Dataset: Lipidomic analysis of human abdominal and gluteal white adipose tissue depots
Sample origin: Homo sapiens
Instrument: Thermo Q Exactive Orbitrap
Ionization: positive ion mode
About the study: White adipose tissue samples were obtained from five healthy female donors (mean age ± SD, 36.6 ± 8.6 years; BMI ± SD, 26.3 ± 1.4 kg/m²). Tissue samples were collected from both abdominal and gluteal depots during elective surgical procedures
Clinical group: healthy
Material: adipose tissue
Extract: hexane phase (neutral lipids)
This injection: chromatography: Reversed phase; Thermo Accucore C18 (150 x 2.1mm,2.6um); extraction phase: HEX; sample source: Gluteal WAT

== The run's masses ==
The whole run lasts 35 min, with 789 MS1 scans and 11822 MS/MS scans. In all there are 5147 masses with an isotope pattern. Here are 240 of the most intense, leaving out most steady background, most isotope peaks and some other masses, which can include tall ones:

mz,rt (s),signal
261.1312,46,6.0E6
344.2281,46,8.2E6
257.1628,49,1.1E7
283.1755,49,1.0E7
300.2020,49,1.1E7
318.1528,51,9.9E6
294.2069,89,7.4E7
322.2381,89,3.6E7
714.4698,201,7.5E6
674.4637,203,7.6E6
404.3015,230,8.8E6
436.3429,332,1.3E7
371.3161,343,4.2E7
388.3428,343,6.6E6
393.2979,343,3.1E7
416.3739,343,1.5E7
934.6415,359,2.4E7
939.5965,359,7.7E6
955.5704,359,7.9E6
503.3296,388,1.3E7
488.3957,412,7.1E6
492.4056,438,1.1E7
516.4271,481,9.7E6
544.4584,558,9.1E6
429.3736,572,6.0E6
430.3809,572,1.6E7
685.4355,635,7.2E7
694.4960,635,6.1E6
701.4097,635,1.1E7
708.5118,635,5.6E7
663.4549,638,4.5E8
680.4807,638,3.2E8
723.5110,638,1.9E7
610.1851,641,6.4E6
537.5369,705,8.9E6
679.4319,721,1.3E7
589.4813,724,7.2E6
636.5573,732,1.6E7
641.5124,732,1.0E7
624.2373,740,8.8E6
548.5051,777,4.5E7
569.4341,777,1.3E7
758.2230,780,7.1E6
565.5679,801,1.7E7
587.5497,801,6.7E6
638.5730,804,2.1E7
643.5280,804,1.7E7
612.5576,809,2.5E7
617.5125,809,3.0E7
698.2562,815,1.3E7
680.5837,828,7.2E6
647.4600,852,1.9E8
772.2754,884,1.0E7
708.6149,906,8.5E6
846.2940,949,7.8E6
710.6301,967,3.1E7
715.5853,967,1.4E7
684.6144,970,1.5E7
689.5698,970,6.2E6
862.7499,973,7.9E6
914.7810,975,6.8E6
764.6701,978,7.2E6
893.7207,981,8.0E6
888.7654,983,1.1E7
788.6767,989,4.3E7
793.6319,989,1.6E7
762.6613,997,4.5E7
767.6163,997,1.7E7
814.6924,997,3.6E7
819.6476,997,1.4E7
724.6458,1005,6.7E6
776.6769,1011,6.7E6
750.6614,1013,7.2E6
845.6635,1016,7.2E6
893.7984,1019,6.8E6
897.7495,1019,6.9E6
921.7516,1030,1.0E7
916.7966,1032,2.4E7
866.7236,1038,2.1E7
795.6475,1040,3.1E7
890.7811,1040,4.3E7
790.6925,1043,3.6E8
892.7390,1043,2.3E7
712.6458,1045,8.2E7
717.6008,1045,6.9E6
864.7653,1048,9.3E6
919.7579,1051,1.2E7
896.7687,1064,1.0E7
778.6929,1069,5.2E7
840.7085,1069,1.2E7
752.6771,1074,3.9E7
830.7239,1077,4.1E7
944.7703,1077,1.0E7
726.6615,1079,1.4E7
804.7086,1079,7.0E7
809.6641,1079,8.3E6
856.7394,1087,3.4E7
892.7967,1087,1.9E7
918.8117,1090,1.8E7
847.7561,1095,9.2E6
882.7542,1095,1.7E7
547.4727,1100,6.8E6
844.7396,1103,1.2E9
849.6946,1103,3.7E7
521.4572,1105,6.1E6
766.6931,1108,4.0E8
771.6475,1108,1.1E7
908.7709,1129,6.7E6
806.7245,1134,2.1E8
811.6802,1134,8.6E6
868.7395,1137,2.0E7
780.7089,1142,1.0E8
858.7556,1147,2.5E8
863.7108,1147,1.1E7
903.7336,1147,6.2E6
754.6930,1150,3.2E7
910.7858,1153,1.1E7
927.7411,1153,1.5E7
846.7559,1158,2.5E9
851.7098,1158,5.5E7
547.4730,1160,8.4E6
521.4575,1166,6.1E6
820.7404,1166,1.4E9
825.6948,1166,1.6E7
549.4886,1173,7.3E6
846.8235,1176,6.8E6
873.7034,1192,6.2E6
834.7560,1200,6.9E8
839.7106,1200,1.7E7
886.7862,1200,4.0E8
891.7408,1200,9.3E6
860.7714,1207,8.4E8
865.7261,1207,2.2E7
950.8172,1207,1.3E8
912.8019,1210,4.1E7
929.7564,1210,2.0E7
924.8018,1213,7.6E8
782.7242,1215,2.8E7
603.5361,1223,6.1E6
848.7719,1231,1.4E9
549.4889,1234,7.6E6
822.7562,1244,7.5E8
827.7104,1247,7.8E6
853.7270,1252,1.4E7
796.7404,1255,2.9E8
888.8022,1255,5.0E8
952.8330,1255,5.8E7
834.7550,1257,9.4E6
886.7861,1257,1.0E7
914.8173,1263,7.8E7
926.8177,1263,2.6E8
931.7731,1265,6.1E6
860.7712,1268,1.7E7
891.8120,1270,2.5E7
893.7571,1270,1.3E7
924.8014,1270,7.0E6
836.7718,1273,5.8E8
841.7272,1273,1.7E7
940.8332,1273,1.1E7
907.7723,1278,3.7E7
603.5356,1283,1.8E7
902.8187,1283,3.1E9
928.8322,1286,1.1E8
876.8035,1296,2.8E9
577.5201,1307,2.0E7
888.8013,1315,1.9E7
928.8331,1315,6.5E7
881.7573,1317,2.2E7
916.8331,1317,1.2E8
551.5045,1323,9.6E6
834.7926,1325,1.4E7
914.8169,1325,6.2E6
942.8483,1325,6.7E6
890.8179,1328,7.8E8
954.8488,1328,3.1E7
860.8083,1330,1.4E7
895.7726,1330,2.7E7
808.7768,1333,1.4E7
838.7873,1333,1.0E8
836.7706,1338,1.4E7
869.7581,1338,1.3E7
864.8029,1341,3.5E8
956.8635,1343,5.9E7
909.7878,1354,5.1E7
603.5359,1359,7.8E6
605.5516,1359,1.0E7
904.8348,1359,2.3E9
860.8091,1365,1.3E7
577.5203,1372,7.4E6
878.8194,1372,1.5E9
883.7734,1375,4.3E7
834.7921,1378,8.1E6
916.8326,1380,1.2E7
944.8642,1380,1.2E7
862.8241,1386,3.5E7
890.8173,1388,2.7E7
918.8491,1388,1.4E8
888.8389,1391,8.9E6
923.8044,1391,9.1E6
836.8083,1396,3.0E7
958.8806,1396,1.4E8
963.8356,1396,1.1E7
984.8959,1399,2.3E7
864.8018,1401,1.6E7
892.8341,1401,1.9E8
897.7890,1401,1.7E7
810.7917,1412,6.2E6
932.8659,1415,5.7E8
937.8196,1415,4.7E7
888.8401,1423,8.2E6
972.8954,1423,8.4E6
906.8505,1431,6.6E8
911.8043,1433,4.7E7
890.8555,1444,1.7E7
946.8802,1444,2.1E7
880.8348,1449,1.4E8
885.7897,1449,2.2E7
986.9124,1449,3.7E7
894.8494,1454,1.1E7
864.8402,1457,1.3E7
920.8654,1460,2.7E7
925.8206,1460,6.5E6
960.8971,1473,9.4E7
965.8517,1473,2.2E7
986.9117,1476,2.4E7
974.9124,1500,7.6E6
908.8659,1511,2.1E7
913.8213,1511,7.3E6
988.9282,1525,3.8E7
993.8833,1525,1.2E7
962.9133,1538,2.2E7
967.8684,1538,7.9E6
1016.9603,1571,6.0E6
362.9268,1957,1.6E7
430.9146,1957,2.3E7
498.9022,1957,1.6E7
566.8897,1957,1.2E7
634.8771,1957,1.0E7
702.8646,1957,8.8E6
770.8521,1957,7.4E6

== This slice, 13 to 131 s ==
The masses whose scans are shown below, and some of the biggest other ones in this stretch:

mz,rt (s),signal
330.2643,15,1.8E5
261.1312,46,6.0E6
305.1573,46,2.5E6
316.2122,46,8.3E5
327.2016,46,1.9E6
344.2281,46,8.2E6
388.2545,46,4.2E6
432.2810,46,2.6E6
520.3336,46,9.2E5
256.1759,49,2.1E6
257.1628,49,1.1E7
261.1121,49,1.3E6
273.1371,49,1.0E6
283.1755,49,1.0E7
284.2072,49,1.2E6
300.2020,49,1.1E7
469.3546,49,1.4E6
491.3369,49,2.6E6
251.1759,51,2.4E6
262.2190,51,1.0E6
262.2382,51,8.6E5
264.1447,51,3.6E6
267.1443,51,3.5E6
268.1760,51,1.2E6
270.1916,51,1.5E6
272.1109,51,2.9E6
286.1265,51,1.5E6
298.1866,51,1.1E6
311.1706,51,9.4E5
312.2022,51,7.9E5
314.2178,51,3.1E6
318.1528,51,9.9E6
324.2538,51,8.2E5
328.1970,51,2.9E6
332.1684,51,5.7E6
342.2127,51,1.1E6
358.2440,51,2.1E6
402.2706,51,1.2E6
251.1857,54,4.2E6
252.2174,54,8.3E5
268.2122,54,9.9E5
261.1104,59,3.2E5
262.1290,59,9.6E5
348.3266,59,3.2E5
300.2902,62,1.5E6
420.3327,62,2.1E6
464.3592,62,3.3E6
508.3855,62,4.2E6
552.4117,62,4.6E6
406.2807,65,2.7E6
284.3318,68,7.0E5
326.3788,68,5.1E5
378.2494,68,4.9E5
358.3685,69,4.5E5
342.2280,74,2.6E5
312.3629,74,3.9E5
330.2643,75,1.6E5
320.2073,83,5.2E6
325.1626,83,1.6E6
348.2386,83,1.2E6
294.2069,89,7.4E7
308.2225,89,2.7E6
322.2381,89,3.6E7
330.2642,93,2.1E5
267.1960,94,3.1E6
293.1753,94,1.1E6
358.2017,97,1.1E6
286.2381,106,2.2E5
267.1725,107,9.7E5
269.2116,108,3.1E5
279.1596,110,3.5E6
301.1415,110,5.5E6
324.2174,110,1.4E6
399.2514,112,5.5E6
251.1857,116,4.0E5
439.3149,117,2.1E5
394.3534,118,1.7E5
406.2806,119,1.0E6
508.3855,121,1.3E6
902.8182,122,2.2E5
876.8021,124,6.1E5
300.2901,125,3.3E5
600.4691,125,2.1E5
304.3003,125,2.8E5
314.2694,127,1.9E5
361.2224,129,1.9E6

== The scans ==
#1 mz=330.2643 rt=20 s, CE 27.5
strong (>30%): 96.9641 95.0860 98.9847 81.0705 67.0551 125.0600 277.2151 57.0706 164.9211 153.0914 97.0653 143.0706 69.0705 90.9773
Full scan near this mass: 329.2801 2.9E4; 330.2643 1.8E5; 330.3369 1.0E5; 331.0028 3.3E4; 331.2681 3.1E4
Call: Ion formula probably C18H36NO4+. Confidence 0.56. The spectrum may be mixed.
Peak formulas, by exact mass: 57.0706 C4H9+; 67.0551 C5H7+; 69.0705 C5H9+; 81.0705 C6H9+; 95.0860 C7H11+; 97.0653 C6H9O+; 125.0600 C7H9O2+; 143.0706 C7H11O3+; 153.0914 C9H13O2+

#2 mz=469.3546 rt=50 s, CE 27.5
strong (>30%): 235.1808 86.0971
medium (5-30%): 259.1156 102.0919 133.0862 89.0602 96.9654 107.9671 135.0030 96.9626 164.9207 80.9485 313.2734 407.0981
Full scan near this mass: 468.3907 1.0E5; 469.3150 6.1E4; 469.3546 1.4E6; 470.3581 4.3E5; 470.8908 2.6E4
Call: Composition C28H45N4O2+; not identified further. Confidence 0.93. Class: Benzene and substituted derivatives.
Peak formulas, by exact mass: 86.0971 C5H12N+; 102.0919 C5H12NO+; 235.1808 C14H23N2O+

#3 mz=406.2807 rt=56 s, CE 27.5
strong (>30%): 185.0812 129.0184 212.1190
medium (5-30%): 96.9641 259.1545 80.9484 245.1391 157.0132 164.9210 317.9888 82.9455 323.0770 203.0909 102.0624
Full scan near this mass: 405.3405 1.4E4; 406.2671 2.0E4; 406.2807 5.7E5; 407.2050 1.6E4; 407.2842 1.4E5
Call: C20H40NO7+; most likely C20H36O7 as [M+NH4]+. No structure assigned. This scan alone may not settle the call. Confidence 0.89.
Possible structures for C20H36O7 [M+NH4]+ (probability): 16% CCCCCCOC(=O)C(O)(CC(=O)OCCCC)CC(=O)OCCCC; 9% CCCCCCOC(=O)CC(O)(CC(=O)OCCCC)C(=O)OCCCC (in silico); 75% not listed
Peak formulas, by exact mass: 129.0184 C5H5O4+; 157.0132 C6H5O5+; 185.0812 C9H13O4+; 245.1391 C12H21O5+; 259.1545 C13H23O5+

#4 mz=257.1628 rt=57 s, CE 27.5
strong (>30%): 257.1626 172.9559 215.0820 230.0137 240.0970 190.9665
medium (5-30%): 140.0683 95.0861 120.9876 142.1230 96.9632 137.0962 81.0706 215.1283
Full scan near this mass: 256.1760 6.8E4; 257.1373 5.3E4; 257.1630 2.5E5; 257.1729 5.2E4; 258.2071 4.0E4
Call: By mass alone: 142.1230 C8H16NO+, 95.0861 C7H11+, 81.0706 C6H9+.

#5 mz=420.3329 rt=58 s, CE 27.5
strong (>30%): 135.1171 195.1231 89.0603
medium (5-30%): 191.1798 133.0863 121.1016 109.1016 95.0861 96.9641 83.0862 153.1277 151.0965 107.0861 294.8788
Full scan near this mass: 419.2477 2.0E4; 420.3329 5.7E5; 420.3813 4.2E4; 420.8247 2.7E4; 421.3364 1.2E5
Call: C22H46NO6+; most likely C22H42O6 as [M+NH4]+. No structure assigned. Confidence 0.89.
Peak formulas, by exact mass: 83.0862 C6H11+; 95.0861 C7H11+; 107.0861 C8H11+; 109.1016 C8H13+; 151.0965 C6H15O4+; 153.1277 C10H17O+; 191.1798 C14H23+; 195.1231 C8H19O5+

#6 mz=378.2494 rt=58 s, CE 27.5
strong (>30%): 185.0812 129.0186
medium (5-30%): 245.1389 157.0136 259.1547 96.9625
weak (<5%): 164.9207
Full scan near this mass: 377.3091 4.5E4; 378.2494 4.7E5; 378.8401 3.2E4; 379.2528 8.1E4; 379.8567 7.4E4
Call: [M+NH4]+ of C18H32O7, probably Tributyl citrate, CCCCOC(=O)CC(O)(CC(=O)OCCCC)C(=O)OCCCC. Confidence 0.72. Class: Carboxylic acids and derivatives.
Possible structures for C18H32O7 [M+NH4]+ (probability): 72% Tributyl citrate, CCCCOC(=O)CC(O)(CC(=O)OCCCC)C(=O)OCCCC; 5% tris(2-methylpropyl) 2-hydroxypropane-1,2,3-tricarboxylate, CC(C)COC(=O)CC(O)(CC(=O)OCC(C)C)C(=O)OCC(C)C; 3% dibutyl 2-(1-butylperoxyethenyl)-2-hydroxybutanedioate, C=C(OOCCCC)C(O)(CC(=O)OCCCC)C(=O)OCCCC; 20% not listed
Peak formulas, by exact mass: 129.0186 C5H5O4+; 157.0136 C6H5O5+; 185.0812 C9H13O4+; 245.1389 C12H21O5+; 259.1547 C13H23O5+

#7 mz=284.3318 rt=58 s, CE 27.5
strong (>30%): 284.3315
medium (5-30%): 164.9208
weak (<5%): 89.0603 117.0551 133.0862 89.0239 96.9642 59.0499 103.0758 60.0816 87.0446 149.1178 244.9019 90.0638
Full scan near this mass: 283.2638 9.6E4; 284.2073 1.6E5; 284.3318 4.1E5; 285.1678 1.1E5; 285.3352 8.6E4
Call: Ion formula probably C19H42N+. This spectrum alone may not be enough to confirm it. The spectrum may be mixed.

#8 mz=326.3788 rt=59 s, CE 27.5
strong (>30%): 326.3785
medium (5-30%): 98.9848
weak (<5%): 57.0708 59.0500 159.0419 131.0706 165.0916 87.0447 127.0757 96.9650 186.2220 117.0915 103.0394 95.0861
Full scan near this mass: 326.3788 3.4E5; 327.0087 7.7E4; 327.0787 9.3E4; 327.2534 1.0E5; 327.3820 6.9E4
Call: Ion formula probably C22H48N+. This scan alone may not settle the call.

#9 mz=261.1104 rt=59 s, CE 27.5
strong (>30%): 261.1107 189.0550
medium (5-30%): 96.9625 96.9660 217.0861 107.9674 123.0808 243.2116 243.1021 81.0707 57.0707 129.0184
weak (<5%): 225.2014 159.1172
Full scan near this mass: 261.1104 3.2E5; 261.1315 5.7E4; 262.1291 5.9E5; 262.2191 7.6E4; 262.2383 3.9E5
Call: Ion formula probably C13H18NaO4+. This spectrum alone may not be enough to confirm it.

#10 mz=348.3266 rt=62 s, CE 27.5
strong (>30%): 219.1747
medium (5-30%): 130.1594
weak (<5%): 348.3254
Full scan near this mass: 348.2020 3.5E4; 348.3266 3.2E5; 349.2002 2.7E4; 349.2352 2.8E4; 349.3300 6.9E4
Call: Composition C23H42NO+; not identified further. Confidence 0.99. Class: Benzene and substituted derivatives.
Peak formulas, by exact mass: 130.1594 C8H20N+; 219.1747 C15H23O+; 348.3254 precursor

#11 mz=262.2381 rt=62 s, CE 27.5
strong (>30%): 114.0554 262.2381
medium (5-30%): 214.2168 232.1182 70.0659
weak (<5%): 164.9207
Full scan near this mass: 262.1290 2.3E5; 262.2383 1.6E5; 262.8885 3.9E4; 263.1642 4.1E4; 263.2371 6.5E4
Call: Ion formula probably C14H32NO3+. The spectrum may be mixed.

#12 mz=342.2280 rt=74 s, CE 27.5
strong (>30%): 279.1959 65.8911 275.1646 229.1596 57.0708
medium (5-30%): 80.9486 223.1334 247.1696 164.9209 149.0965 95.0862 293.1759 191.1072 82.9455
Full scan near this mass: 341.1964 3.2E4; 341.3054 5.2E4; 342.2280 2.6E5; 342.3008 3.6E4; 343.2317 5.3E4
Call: C18H32NO5+; most likely C18H28O5 as [M+NH4]+. No structure assigned. Confidence 0.96.
Peak formulas, by exact mass: 57.0708 C4H9+; 95.0862 C7H11+; 149.0965 C10H13O+; 223.1334 C13H19O3+; 229.1596 C16H21O+; 247.1696 C16H23O2+; 275.1646 C17H23O3+; 279.1959 C17H27O3+ (loss of CH5NO2); 293.1759 C17H25O4+

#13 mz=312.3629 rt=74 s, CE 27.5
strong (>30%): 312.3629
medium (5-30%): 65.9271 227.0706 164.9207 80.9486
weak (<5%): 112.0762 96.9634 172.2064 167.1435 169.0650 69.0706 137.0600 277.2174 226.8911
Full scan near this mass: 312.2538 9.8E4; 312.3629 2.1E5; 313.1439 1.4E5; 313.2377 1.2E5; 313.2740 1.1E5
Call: Ion formula probably C21H46N+. This scan alone may not settle the call. The spectrum may be mixed.

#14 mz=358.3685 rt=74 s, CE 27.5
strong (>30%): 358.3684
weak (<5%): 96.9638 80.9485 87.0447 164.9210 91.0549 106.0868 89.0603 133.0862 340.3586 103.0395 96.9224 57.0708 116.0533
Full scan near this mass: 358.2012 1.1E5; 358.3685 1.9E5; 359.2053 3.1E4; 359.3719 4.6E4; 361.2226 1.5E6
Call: Ion formula probably C22H48NO2+. The spectrum may be mixed.

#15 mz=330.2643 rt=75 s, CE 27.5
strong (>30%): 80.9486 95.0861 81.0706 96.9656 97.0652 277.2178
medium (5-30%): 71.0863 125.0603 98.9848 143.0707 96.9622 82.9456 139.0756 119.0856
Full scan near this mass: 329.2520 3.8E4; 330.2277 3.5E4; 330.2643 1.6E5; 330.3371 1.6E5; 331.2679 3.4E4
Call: Ion formula probably C18H36NO4+. Confidence 0.84. The spectrum may be mixed.
Peak formulas, by exact mass: 71.0863 C5H11+; 81.0706 C6H9+; 95.0861 C7H11+; 97.0652 C6H9O+; 119.0856 C9H11+; 125.0603 C7H9O2+; 139.0756 C8H11O2+; 143.0707 C7H11O3+; 277.2178 C18H29O2+ (loss of 2 H2O + NH3)

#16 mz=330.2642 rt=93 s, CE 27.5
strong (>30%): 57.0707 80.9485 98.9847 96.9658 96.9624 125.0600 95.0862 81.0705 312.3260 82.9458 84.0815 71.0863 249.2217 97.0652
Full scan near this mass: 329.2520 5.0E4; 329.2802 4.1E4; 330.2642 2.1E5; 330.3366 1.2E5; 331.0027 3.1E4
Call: Ion formula probably C18H36NO4+. Confidence 0.84.
Peak formulas, by exact mass: 57.0707 C4H9+; 71.0863 C5H11+; 81.0705 C6H9+; 95.0862 C7H11+; 97.0652 C6H9O+; 125.0600 C7H9O2+; 249.2217 C17H29O+

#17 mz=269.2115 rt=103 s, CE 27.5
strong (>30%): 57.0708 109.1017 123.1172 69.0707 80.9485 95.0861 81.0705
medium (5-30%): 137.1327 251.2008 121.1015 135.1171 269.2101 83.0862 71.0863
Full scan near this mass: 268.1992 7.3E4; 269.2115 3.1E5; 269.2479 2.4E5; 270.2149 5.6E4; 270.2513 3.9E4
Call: Composition C16H29O3+; not identified further. Confidence 0.99.
Peak formulas, by exact mass: 57.0708 C4H9+; 69.0707 C5H9+; 71.0863 C5H11+; 81.0705 C6H9+; 83.0862 C6H11+; 95.0861 C7H11+; 109.1017 C8H13+; 251.2008 C16H27O2+ (loss of H2O); 269.2101 precursor

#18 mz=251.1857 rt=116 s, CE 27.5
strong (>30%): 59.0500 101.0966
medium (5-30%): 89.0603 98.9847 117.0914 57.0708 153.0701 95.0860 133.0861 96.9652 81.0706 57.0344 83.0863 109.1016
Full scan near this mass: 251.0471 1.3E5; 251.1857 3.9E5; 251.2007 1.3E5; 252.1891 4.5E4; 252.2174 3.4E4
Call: C12H27O5+; most likely C12H26O5 as [M+H]+. No structure assigned. Confidence 0.98.
Peak formulas, by exact mass: 57.0344 C3H5O+; 57.0708 C4H9+; 59.0500 C3H7O+; 81.0706 C6H9+; 83.0863 C6H11+; 89.0603 C4H9O2+; 95.0860 C7H11+; 101.0966 C6H13O+; 109.1016 C8H13+; 117.0914 C6H13O2+; 133.0861 C6H13O3+

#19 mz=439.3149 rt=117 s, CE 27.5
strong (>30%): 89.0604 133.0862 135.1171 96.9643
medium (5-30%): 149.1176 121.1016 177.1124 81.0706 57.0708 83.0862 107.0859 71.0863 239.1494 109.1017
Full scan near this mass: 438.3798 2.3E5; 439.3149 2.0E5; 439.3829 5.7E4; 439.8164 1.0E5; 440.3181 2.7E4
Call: Composition C22H44N2NaO5+; not identified further. This ion alone may not settle the call. Confidence 0.92.
Peak formulas, by exact mass: 57.0708 C4H9+; 71.0863 C5H11+; 81.0706 C6H9+; 83.0862 C6H11+; 107.0859 C8H11+; 109.1017 C8H13+

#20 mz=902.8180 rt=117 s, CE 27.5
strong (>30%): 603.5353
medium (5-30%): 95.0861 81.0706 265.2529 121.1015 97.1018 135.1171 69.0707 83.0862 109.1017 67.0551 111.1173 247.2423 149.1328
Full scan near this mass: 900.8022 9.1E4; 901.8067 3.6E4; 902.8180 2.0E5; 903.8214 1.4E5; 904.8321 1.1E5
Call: Level 3: TG 54:3 | C57H104O6 | [M+NH4]+.
Peak formulas, by exact mass: 67.0551 C5H7+; 69.0707 C5H9+; 81.0706 C6H9+; 83.0862 C6H11+; 95.0861 C7H11+; 97.1018 C7H13+; 109.1017 C8H13+; 111.1173 C8H15+; 247.2423 C18H31+; 265.2529 C18H33O+

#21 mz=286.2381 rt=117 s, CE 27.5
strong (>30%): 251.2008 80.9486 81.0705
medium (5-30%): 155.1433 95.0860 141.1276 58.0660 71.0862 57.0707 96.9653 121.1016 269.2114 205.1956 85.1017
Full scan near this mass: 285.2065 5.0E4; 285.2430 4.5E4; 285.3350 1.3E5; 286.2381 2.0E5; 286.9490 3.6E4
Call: Composition C16H32NO3+; not identified further. Confidence 0.97.
Peak formulas, by exact mass: 57.0707 C4H9+; 71.0862 C5H11+; 81.0705 C6H9+; 85.1017 C6H13+; 95.0860 C7H11+; 141.1276 C9H17O+; 155.1433 C10H19O+; 205.1956 C15H25+; 251.2008 C16H27O2+ (loss of H2O + NH3)

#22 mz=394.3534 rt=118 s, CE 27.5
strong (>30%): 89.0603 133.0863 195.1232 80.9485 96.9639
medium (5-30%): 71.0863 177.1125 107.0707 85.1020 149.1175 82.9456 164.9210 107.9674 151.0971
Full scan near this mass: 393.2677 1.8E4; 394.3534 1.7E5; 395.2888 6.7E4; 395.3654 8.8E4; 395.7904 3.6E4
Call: C21H48NO5+; most likely C21H44O5 as [M+NH4]+. No structure assigned. Confidence 0.92. Class: Organooxygen compounds.
Peak formulas, by exact mass: 71.0863 C5H11+; 85.1020 C6H13+; 107.0707 C4H11O3+; 151.0971 C6H15O4+; 195.1232 C8H19O5+

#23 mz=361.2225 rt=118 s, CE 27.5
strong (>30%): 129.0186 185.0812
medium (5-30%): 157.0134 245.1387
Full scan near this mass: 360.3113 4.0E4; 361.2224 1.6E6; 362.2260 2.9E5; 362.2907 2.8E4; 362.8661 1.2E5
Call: C18H32O7, seen as [M+H]+. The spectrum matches Tributyl citrate, C(=O)(CC(O)(CC(=O)OCCCC)C(=O)OCCCC)OCCCC (MSI level 2). No standard was run, so an isomer is possible. Compound class: Organic acids and derivatives > Carboxylic acids and derivatives.
Peak formulas, by exact mass: 129.0186 C5H5O4+; 157.0134 C6H5O5+; 185.0812 C9H13O4+

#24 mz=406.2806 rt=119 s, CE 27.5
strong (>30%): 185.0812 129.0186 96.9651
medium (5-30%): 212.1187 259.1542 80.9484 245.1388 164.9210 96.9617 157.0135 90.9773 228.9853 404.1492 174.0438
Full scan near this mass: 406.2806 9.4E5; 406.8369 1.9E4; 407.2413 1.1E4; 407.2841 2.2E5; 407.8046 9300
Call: C20H40NO7+; most likely C20H36O7 as [M+NH4]+. No structure assigned. Confidence 0.91. Class: Carboxylic acids and derivatives.
Possible structures for C20H36O7 [M+NH4]+ (probability): 20% CCCCCCOC(=O)C(O)(CC(=O)OCCCC)CC(=O)OCCCC; 12% CCCCCCOC(=O)CC(O)(CC(=O)OCCCC)C(=O)OCCCC (in silico); 68% not listed
Peak formulas, by exact mass: 129.0186 C5H5O4+; 157.0135 C6H5O5+; 185.0812 C9H13O4+; 245.1388 C12H21O5+

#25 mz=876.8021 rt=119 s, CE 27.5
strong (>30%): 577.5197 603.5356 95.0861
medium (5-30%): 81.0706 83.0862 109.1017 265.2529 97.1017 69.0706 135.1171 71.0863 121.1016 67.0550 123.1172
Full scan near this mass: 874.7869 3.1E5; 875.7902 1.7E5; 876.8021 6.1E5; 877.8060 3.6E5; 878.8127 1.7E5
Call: Level 3: TG 52:2 | C55H102O6 | [M+NH4]+.
Peak formulas, by exact mass: 67.0550 C5H7+; 69.0706 C5H9+; 71.0863 C5H11+; 81.0706 C6H9+; 83.0862 C6H11+; 95.0861 C7H11+; 97.1017 C7H13+; 109.1017 C8H13+; 265.2529 C18H33O+; 577.5197 C37H69O4+; 603.5356 C39H71O4+

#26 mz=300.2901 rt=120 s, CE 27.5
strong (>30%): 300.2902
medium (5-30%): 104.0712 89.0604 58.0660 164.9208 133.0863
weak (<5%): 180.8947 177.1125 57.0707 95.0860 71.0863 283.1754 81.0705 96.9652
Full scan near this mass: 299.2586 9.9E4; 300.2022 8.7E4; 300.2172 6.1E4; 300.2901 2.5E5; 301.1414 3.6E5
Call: Composition C18H38NO2+; not identified further. Confidence 0.99.
Peak formulas, by exact mass: 57.0707 C4H9+; 58.0660 C3H8N+; 71.0863 C5H11+; 81.0705 C6H9+; 95.0860 C7H11+; 104.0712 C4H10NO2+; 300.2902 precursor

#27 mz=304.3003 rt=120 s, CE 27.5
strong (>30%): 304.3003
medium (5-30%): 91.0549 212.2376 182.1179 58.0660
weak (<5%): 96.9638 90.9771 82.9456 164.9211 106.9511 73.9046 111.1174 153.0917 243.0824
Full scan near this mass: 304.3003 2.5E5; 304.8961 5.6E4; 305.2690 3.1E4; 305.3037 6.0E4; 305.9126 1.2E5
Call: [M]+ of C21H38N: Benzododecinium, CCCCCCCCCCCC[N+](C)(C)Cc1ccccc1, or an isomer much like it. Confidence 0.98. Class: Benzene and substituted derivatives.
Peak formulas, by exact mass: 58.0660 C3H8N+; 91.0549 C7H7+; 111.1174 C8H15+; 212.2376 C14H30N+ (loss of C7H8); 304.3003 precursor

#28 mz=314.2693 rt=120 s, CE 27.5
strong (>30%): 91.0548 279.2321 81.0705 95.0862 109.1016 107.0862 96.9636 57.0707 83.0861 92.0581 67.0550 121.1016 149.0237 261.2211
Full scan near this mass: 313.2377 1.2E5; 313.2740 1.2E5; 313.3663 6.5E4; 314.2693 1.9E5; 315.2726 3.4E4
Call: Composition C18H36NO3+; not identified further. Confidence 1.00.
Peak formulas, by exact mass: 57.0707 C4H9+; 67.0550 C5H7+; 81.0705 C6H9+; 83.0861 C6H11+; 91.0548 C7H7+; 95.0862 C7H11+; 107.0862 C8H11+; 109.1016 C8H13+

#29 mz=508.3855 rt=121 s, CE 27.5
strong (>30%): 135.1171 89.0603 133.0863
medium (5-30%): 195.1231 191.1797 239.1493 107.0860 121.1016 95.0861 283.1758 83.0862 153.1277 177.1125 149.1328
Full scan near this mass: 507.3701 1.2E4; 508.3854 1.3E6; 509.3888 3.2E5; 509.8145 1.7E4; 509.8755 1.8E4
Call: C26H54NO8+; most likely C26H50O8 as [M+NH4]+. No structure assigned. Confidence 0.78.
Peak formulas, by exact mass: 83.0862 C6H11+; 89.0603 C4H9O2+; 95.0861 C7H11+; 107.0860 C8H11+; 133.0863 C6H13O3+; 153.1277 C10H17O+; 177.1125 C8H17O4+; 191.1797 C14H23+; 195.1231 C8H19O5+; 239.1493 C10H23O6+; 283.1758 C12H27O7+

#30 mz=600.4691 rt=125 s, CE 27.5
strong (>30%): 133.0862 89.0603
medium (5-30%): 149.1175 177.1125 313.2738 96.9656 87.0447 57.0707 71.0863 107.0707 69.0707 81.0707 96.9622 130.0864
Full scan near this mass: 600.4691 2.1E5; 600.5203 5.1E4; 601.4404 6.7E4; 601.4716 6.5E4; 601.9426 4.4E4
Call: Composition C30H66NO10+; not identified further. Confidence 1.00. Class: Organooxygen compounds.
Peak formulas, by exact mass: 57.0707 C4H9+; 69.0707 C5H9+; 71.0863 C5H11+; 81.0707 C6H9+; 87.0447 C4H7O2+; 89.0603 C4H9O2+; 107.0707 C4H11O3+; 133.0862 C6H13O3+; 177.1125 C8H17O4+

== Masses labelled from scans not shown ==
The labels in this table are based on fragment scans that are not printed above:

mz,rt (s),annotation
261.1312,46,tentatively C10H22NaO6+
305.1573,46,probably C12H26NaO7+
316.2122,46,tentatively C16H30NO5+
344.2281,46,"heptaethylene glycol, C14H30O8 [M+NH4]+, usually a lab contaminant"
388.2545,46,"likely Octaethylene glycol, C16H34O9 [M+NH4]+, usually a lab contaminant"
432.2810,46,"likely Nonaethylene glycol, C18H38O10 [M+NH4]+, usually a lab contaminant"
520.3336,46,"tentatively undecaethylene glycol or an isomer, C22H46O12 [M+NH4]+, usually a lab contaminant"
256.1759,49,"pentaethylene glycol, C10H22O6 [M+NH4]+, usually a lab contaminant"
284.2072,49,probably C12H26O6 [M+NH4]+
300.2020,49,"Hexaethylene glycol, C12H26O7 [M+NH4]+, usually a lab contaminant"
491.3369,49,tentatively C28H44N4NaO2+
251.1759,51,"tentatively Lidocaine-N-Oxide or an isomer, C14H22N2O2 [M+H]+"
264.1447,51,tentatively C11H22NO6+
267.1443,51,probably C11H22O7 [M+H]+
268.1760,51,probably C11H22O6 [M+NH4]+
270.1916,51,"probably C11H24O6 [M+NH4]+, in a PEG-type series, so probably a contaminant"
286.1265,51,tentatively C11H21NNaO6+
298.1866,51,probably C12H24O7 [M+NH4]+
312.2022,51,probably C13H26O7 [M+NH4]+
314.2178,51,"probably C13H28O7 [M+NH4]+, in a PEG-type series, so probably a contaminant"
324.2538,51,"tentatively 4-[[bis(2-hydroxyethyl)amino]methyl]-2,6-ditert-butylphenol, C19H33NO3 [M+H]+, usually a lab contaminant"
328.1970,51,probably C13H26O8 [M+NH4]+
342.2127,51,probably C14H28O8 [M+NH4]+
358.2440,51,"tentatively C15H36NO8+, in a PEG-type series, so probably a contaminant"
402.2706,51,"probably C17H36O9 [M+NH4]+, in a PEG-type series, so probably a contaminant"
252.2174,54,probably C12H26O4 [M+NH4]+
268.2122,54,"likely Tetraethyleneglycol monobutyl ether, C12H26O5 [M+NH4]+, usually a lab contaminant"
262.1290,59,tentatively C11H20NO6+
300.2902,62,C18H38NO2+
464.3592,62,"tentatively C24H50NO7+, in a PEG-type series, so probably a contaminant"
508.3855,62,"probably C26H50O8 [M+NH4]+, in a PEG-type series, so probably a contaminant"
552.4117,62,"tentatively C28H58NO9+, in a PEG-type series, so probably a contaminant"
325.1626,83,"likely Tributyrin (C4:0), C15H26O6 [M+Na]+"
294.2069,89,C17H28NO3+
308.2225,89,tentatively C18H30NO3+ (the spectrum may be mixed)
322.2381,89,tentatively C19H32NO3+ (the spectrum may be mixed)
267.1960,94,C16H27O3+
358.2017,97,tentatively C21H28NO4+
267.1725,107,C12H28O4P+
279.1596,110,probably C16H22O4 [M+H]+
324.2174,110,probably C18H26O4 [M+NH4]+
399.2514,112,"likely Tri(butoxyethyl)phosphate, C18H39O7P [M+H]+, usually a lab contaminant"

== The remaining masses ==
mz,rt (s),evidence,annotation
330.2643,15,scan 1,tentatively C18H36NO4+ (the spectrum may be mixed)
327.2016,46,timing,"probably [M+H]+ of the molecule that gives 344.2281 (heptaethylene glycol), usually a lab contaminant"
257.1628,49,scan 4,not assigned
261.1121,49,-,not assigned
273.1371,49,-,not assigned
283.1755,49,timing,"probably [M+H]+ of the molecule that gives 300.2020 (Hexaethylene glycol), usually a lab contaminant"
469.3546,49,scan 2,C28H45N4O2+
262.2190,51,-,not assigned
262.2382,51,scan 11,tentatively C14H32NO3+ (the spectrum may be mixed)
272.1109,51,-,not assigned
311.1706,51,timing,probably [M+H]+ of the molecule that gives 328.1970 (C13H26O8)
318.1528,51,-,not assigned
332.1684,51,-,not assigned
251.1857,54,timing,"probably [M+H]+ of the molecule that gives 268.2122 (likely Tetraethyleneglycol monobutyl ether), usually a lab contaminant"
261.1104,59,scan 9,tentatively C13H18NaO4+
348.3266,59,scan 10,C23H42NO+
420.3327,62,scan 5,"probably C22H42O6 [M+NH4]+, in a PEG-type series, so probably a contaminant"
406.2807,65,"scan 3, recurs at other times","probably C20H36O7 [M+NH4]+ (perhaps background, or a peak's tail)"
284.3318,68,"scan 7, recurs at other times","tentatively C19H42N+ (the spectrum may be mixed) (perhaps background, or a peak's tail)"
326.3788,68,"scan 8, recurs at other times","tentatively C22H48N+ (perhaps background, or a peak's tail)"
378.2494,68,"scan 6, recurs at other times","likely Tributyl citrate, C18H32O7 [M+NH4]+, usually a lab contaminant (perhaps background, or a peak's tail)"
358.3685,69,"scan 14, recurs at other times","tentatively C22H48NO2+ (the spectrum may be mixed) (perhaps background, or a peak's tail)"
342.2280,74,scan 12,probably C18H28O5 [M+NH4]+
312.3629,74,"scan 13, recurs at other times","tentatively C21H46N+ (the spectrum may be mixed) (perhaps background, or a peak's tail)"
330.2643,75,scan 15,tentatively C18H36NO4+ (the spectrum may be mixed)
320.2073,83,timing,probably [M+NH4]+ of the molecule that gives 325.1626 (likely Tributyrin (C4:0))
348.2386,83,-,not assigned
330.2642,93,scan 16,tentatively C18H36NO4+
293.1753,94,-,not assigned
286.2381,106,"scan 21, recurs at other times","C16H32NO3+ (perhaps background, or a peak's tail)"
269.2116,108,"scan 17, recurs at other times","C16H29O3+ (perhaps background, or a peak's tail)"
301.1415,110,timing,probably [M+Na]+ of the molecule that gives 279.1596 (C16H22O4)
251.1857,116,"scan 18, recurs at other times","probably C12H26O5 [M+H]+ (perhaps background, or a peak's tail)"
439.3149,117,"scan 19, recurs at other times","probably C22H44N2NaO5+ (perhaps background, or a peak's tail)"
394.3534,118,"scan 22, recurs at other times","probably C21H44O5 [M+NH4]+ (perhaps background, or a peak's tail)"
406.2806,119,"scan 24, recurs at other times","probably C20H36O7 [M+NH4]+ (perhaps background, or a peak's tail)"
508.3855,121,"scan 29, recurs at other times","probably C26H50O8 [M+NH4]+ (perhaps background, or a peak's tail)"
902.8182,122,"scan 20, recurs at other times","TG 54:3, C57H104O6 [M+NH4]+ (perhaps background, or a peak's tail)"
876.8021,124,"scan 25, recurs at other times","TG 52:2, C55H102O6 [M+NH4]+ (perhaps background, or a peak's tail)"
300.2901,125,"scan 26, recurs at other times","C18H38NO2+ (perhaps background, or a peak's tail)"
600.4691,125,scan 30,C30H66NO10+
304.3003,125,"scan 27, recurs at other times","Benzododecinium or an isomer, C21H38N [M]+, usually a lab contaminant (perhaps background, or a peak's tail)"
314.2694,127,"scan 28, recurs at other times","C18H36NO3+ (perhaps background, or a peak's tail)"
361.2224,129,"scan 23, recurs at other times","putatively Tributyl citrate, C18H32O7 [M+H]+, usually a lab contaminant (perhaps background, or a peak's tail)"

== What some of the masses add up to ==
- At 46 s, 2 masses probably come from one molecule, heptaethylene glycol (C14H30O8), usually a lab contaminant: 344.2281 [M+NH4]+ and 327.2016 [M+H]+.
- At 49 s, 2 masses probably come from one molecule, Hexaethylene glycol (C12H26O7), usually a lab contaminant: 300.2020 [M+NH4]+ and 283.1755 [M+H]+.
- At 51 s, 2 masses probably come from one molecule, C13H26O8: 328.1970 [M+NH4]+ and 311.1706 [M+H]+.
- At 54 s, 2 masses probably come from one molecule, likely Tetraethyleneglycol monobutyl ether (C12H26O5), usually a lab contaminant: 268.2122 [M+NH4]+ and 251.1857 [M+H]+.
- At 83 s, 2 masses probably come from one molecule, likely Tributyrin (C4:0) (C15H26O6): 325.1626 [M+Na]+ and 320.2073 [M+NH4]+.
- At 110 s, 2 masses probably come from one molecule, C16H22O4: 279.1596 [M+H]+ and 301.1415 [M+Na]+.